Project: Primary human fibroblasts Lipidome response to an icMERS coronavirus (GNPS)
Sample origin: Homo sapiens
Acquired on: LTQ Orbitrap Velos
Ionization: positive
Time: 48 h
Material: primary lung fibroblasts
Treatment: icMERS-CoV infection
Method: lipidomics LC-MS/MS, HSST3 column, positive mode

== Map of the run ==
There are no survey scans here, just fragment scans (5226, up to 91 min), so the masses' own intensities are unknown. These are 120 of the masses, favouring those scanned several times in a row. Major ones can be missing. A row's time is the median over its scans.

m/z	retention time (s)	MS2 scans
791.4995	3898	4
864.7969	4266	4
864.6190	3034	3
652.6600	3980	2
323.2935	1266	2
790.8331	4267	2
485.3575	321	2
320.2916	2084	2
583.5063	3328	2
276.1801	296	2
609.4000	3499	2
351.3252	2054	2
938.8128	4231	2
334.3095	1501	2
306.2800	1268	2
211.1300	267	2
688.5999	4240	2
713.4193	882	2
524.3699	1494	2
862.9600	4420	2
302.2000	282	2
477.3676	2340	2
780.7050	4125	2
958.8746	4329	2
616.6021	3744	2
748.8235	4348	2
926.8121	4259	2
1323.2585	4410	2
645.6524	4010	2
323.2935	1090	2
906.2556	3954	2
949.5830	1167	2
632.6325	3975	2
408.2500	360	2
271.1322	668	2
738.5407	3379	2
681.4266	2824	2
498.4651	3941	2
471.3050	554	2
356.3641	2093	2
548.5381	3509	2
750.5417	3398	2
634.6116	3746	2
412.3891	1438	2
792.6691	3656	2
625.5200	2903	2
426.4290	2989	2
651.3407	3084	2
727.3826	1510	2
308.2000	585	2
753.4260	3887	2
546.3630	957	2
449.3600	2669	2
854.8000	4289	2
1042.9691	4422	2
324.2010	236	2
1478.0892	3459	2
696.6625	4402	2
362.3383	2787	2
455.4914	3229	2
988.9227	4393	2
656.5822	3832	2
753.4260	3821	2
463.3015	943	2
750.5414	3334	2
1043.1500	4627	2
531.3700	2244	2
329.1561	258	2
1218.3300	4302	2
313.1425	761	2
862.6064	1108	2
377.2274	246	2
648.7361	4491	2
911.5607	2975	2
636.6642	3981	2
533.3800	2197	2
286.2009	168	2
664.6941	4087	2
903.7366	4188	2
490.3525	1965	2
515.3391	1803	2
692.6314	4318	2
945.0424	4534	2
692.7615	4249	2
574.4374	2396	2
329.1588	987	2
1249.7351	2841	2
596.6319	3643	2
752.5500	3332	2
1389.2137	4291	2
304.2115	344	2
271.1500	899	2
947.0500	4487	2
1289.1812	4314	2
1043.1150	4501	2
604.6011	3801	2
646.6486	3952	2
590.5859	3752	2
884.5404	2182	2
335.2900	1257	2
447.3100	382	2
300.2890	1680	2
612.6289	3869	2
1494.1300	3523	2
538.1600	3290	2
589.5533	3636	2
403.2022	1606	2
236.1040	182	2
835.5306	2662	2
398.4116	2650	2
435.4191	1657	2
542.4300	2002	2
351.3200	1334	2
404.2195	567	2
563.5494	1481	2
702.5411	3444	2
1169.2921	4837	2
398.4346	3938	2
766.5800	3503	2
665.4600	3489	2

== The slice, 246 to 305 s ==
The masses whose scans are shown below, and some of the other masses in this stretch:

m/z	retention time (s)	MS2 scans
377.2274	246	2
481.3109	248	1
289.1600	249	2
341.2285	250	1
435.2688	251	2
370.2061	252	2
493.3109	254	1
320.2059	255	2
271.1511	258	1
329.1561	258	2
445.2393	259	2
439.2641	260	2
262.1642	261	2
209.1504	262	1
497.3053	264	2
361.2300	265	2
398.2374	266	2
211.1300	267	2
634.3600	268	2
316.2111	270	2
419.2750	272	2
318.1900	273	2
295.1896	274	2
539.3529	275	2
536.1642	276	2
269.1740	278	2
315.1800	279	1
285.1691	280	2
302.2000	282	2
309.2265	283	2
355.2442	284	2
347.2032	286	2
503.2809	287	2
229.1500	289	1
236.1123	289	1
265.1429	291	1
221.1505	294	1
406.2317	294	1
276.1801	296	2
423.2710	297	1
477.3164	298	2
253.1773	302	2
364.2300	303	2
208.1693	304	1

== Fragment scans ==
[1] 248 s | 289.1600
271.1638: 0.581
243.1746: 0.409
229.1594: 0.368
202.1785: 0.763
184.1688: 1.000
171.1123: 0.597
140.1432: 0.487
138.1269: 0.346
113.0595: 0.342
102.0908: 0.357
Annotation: Unassigned.

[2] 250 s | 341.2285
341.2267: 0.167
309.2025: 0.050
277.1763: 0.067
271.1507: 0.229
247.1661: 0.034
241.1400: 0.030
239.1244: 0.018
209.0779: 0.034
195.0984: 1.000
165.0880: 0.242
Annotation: No annotation.

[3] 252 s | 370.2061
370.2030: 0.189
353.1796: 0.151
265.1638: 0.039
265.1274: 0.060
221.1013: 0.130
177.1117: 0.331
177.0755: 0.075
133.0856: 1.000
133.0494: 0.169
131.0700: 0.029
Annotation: Losses from the precursor: NH3 to 353.1796. Ranked ion formulas (unconfirmed): C15H32NO9+, score 0.89. Top candidate: [M+NH4]+ of C15H28O9. Assuming C15H32NO9+: fragments: 353.1796 C15H29O9+, 265.1274 C11H21O7+, 221.1013 C9H17O6+, 177.1117 C8H17O4+, 177.0755 C7H13O5+, 133.0856 C6H13O3+, 133.0494 C5H9O4+.

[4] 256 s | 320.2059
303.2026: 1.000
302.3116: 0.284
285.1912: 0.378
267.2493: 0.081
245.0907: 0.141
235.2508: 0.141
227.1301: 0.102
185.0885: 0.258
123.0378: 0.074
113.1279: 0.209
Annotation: Composition C15H30NO6+; not identified further. This scan alone may not settle the call. Confidence 0.97.

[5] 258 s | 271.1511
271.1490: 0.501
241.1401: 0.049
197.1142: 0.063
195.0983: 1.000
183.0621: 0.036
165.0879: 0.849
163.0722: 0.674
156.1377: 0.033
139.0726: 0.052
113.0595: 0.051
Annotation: Unassigned.

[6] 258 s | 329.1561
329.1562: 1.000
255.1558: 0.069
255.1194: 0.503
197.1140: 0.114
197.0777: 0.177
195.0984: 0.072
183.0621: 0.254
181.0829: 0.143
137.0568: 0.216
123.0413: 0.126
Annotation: Losses from the precursor: C2H2O3 to 255.1558, C5H8O4 to 197.1140. Ranked ion formulas (unconfirmed): C14H26NaO7+, score 0.11.

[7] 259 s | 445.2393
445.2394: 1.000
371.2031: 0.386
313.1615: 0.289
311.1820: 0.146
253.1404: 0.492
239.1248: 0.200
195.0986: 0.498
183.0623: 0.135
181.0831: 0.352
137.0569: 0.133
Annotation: Tentative composition C20H38NaO9+. Confidence 0.69.
Peaks: 445.2394: precursor; 371.2031: C17H32NaO7+ loss of C3H6O2; 313.1615: C14H26NaO6+; 311.1820: C15H28NaO5+; 253.1404: C12H22NaO4+; 239.1248: C11H20NaO4+; 195.0986: C9H16NaO3+; 183.0623: C7H12NaO4+; 181.0831: C8H14NaO3+; 137.0569: C6H10NaO2+

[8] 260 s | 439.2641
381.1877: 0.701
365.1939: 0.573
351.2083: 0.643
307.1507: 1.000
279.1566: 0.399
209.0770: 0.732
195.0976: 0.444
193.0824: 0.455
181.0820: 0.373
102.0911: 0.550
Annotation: Unknown.

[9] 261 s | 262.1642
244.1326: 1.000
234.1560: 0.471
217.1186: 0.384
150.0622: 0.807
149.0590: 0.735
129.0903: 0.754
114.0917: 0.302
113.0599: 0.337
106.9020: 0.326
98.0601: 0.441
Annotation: Fragments with one fitting formula: 114.0917 C6H12NO+, 113.0599 C6H9O2+, 98.0601 C5H8NO+.

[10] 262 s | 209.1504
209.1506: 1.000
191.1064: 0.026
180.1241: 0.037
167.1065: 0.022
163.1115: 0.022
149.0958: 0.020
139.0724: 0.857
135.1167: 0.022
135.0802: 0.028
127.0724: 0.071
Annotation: Ranked ion formulas (unconfirmed): C11H22NaO2+, score 0.13.

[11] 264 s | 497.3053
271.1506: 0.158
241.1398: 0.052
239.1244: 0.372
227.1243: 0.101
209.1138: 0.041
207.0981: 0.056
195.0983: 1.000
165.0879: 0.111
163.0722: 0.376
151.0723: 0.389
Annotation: Ranked ion formulas (unconfirmed): C25H46NaO8+, score 0.22.

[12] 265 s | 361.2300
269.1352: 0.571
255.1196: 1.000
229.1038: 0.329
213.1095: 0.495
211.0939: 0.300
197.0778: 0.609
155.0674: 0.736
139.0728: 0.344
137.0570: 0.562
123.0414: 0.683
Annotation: Not annotated.

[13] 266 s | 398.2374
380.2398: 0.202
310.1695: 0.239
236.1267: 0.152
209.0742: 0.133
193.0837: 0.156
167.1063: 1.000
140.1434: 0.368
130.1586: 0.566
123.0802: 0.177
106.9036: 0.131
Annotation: Tentative composition C17H36NO9+. This ion alone may not settle the call. Confidence 0.56.
Peaks: 167.1063: C10H15O2+; 123.0802: C8H11O+

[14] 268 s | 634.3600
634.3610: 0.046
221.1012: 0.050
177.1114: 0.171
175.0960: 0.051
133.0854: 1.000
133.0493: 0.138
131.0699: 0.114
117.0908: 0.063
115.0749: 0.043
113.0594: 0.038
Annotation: Likely formula C27H52O15 ([M+NH4]+, ion C27H56NO15+). Confidence 0.88.
Peaks: 634.3610: precursor; 221.1012: C9H17O6+; 177.1114: C8H17O4+; 175.0960: C8H15O4+; 133.0854: C6H13O3+; 133.0493: C5H9O4+; 131.0699: C6H11O3+; 117.0908: C6H13O2+; 115.0749: C6H11O2+
Possible structures for C27H52O15 [M+NH4]+ (probability): C=COCCOCCOCCOCCOCCOCCOCCOCCOCCOCCOCCOCCOC(=O)O (in silico) (0.09); CC(=O)OCCOCCOCCOCCOCCOCCOCCOCCOCCOCCOCCOCCC(=O)O (0.03); C=COC(=O)OCCOCCOCCOCCOCCOCCOCCOCCOCCOCCOCCOCCO (in silico) (0.03); not listed (0.85)

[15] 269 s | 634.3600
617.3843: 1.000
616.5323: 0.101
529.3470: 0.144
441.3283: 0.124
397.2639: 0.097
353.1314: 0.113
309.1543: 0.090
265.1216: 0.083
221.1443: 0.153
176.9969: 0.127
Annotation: Composition C27H56NO15+; not identified further. This scan alone may not settle the call. Much of the strong signal is not assigned to this ion.

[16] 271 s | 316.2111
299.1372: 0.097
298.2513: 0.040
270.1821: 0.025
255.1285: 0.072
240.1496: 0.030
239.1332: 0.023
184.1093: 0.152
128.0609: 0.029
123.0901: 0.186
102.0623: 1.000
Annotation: Composition C16H30NO5+; not identified further. This scan alone may not settle the call. Much of the strong signal is not assigned to this ion.

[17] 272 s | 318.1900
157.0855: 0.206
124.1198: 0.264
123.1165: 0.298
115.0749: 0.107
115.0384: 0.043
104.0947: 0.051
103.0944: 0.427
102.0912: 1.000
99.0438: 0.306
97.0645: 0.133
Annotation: Tentative composition C15H28NO6+. Confidence 0.50.
Peaks: 157.0855: C8H13O3+; 123.1165: C9H15+; 115.0749: C6H11O2+; 115.0384: C5H7O3+; 99.0438: C5H7O2+; 97.0645: C6H9O+

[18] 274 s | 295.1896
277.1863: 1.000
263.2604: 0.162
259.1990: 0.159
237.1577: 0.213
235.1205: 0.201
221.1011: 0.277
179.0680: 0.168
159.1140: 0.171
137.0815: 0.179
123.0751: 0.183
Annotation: Tentative composition C17H27O4+. This scan alone may not settle the call. Much of the strong signal is not assigned to this ion.

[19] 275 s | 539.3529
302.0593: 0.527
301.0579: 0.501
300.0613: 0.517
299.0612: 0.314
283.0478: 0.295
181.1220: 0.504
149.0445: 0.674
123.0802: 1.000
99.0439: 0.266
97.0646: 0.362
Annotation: No annotation.

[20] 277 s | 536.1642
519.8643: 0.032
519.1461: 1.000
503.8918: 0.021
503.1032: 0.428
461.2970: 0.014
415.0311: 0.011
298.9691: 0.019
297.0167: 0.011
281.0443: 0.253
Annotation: Reads as siloxane background ion. This scan alone may not settle the call. Confidence 0.93.

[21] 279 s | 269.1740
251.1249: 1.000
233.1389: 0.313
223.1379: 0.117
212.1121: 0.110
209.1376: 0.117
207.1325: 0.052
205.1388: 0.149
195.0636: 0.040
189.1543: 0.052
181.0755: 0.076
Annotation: Composition C15H25O4+; not identified further. This scan alone may not settle the call. Much of the strong signal is not assigned to this ion.

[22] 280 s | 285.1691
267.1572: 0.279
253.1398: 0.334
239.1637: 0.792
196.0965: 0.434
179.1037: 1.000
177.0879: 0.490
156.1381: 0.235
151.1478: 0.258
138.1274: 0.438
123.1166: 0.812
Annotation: Tentative composition C15H25O5+. This scan alone may not settle the call. Confidence 0.86.
Peaks: 267.1572: C15H23O4+ loss of H2O; 239.1637: C14H23O3+ loss of CH2O2; 151.1478: C11H19+; 123.1166: C9H15+

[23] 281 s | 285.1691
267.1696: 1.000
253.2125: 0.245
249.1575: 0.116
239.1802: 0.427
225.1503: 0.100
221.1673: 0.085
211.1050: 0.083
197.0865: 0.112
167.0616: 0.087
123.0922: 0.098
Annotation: Tentative composition C15H25O5+. This scan alone may not settle the call. Much of the strong signal is not assigned to this ion.

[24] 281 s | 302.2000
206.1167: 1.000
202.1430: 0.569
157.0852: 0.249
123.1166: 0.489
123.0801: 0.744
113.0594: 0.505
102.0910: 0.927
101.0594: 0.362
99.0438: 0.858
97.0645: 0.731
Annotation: Fragments with one fitting formula: 123.1166 C9H15+.

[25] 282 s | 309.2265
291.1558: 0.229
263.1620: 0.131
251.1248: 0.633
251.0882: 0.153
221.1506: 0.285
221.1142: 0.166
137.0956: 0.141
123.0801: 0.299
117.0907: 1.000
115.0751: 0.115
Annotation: [M+H]+ of C15H32O6; a weak lead is PPG (5), CC(O)COC(C)COC(C)COC(C)COC(C)CO or something close to it. Confidence 0.51.
Peaks: 137.0956: C9H13O+; 123.0801: C8H11O+; 117.0907: C6H13O2+; 115.0751: C6H11O2+
Possible structures for C15H32O6 [M+H]+ (probability): PPG (5), CC(O)COC(C)COC(C)COC(C)COC(C)CO (0.24); 1,2,3-Tris((1-ethoxy)ethoxy)propane, CCOC(C)OCC(COC(C)OCC)OC(C)OCC (0.08); not listed (0.68)

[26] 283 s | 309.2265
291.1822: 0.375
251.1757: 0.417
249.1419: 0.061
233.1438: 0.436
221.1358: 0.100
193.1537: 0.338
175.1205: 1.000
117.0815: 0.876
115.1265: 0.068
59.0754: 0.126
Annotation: Tentative composition C15H33O6+. This scan alone may not settle the call. Much of the strong signal is not assigned to this ion.

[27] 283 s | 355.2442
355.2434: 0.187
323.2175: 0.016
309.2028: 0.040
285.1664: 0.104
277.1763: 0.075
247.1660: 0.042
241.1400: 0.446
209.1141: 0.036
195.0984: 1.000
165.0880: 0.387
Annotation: No annotation.

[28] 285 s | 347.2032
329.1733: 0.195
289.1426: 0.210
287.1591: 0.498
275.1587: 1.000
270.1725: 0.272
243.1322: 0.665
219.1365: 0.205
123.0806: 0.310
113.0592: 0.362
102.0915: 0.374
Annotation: Fragments with one fitting formula: 123.0806 C8H11O+, 102.0915 C5H12NO+.

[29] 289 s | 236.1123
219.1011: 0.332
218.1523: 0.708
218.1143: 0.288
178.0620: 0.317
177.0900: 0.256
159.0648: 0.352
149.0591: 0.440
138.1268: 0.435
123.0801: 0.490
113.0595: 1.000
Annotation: Tentative composition C9H18NO6+. This scan alone may not settle the call.

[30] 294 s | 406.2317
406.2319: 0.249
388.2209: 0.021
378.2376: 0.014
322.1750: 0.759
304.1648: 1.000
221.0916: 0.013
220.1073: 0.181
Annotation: Ranked ion formulas (unconfirmed): C21H32N3O5+, score 0.67. Top candidate: [M+H]+ of C21H31N3O5. Assuming C21H32N3O5+: fragment formulas: 322.1750 C16H24N3O4+, 304.1648 C16H22N3O3+, 220.1073 C11H14N3O2+.

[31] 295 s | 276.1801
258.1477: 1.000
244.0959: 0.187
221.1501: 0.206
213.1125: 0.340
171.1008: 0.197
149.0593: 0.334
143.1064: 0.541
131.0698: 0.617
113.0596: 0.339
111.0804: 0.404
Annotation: Tentative composition C13H26NO5+. Confidence 0.51.
Peaks: 213.1125: C11H17O4+; 171.1008: C9H15O3+; 149.0593: C9H9O2+; 143.1064: C8H15O2+; 131.0698: C6H11O3+; 113.0596: C6H9O2+; 111.0804: C7H11O+

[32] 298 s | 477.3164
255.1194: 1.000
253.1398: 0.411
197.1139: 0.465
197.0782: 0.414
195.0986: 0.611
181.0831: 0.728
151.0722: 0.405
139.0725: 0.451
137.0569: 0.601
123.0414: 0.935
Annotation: Unknown.

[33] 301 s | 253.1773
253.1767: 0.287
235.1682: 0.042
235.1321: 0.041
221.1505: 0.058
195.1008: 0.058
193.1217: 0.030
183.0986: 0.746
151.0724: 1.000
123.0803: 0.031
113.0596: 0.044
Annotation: Ranked ion formulas (unconfirmed): C13H26NaO3+, score 0.08.

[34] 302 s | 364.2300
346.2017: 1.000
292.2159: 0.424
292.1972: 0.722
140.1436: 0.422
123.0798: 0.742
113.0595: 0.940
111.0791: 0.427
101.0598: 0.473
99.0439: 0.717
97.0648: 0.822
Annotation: Fragments with one fitting formula: 140.1436 C9H18N+, 101.0598 C5H9O2+, 97.0648 C6H9O+.

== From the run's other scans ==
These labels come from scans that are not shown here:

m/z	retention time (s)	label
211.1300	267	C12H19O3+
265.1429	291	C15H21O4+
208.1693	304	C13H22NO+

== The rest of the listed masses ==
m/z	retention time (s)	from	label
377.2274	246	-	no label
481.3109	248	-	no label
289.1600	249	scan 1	no label
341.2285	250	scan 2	no label
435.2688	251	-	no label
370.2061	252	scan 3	no label
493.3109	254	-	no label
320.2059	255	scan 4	probably C15H30NO6+
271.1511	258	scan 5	no label
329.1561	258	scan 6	no label
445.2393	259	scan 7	tentatively C20H38NaO9+
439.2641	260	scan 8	no label
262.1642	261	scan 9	no label
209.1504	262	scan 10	no label
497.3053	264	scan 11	no label
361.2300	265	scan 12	no label
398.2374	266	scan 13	tentatively C17H36NO9+
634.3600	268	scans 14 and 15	probably C27H52O15 [M+NH4]+
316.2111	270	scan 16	probably C16H30NO5+ (the spectrum may be mixed)
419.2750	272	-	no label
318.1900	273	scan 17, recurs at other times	tentatively C15H28NO6+ (perhaps background, or a peak's tail)
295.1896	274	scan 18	tentatively C17H27O4+ (the spectrum may be mixed)
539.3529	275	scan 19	no label
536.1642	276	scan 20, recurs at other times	probably a siloxane background ion (perhaps background, or a peak's tail)
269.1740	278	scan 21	probably C15H25O4+ (the spectrum may be mixed)
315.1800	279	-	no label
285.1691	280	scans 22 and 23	tentatively C15H25O5+
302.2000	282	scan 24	no label
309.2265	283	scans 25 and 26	tentatively PPG (5) or an isomer, C15H32O6 [M+H]+, usually a lab contaminant
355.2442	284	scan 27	no label
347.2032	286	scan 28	no label
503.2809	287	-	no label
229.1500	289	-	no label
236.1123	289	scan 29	tentatively C9H18NO6+
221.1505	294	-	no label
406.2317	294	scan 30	no label
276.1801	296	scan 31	tentatively C13H26NO5+
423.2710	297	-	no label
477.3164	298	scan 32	no label
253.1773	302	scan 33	no label
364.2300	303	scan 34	no label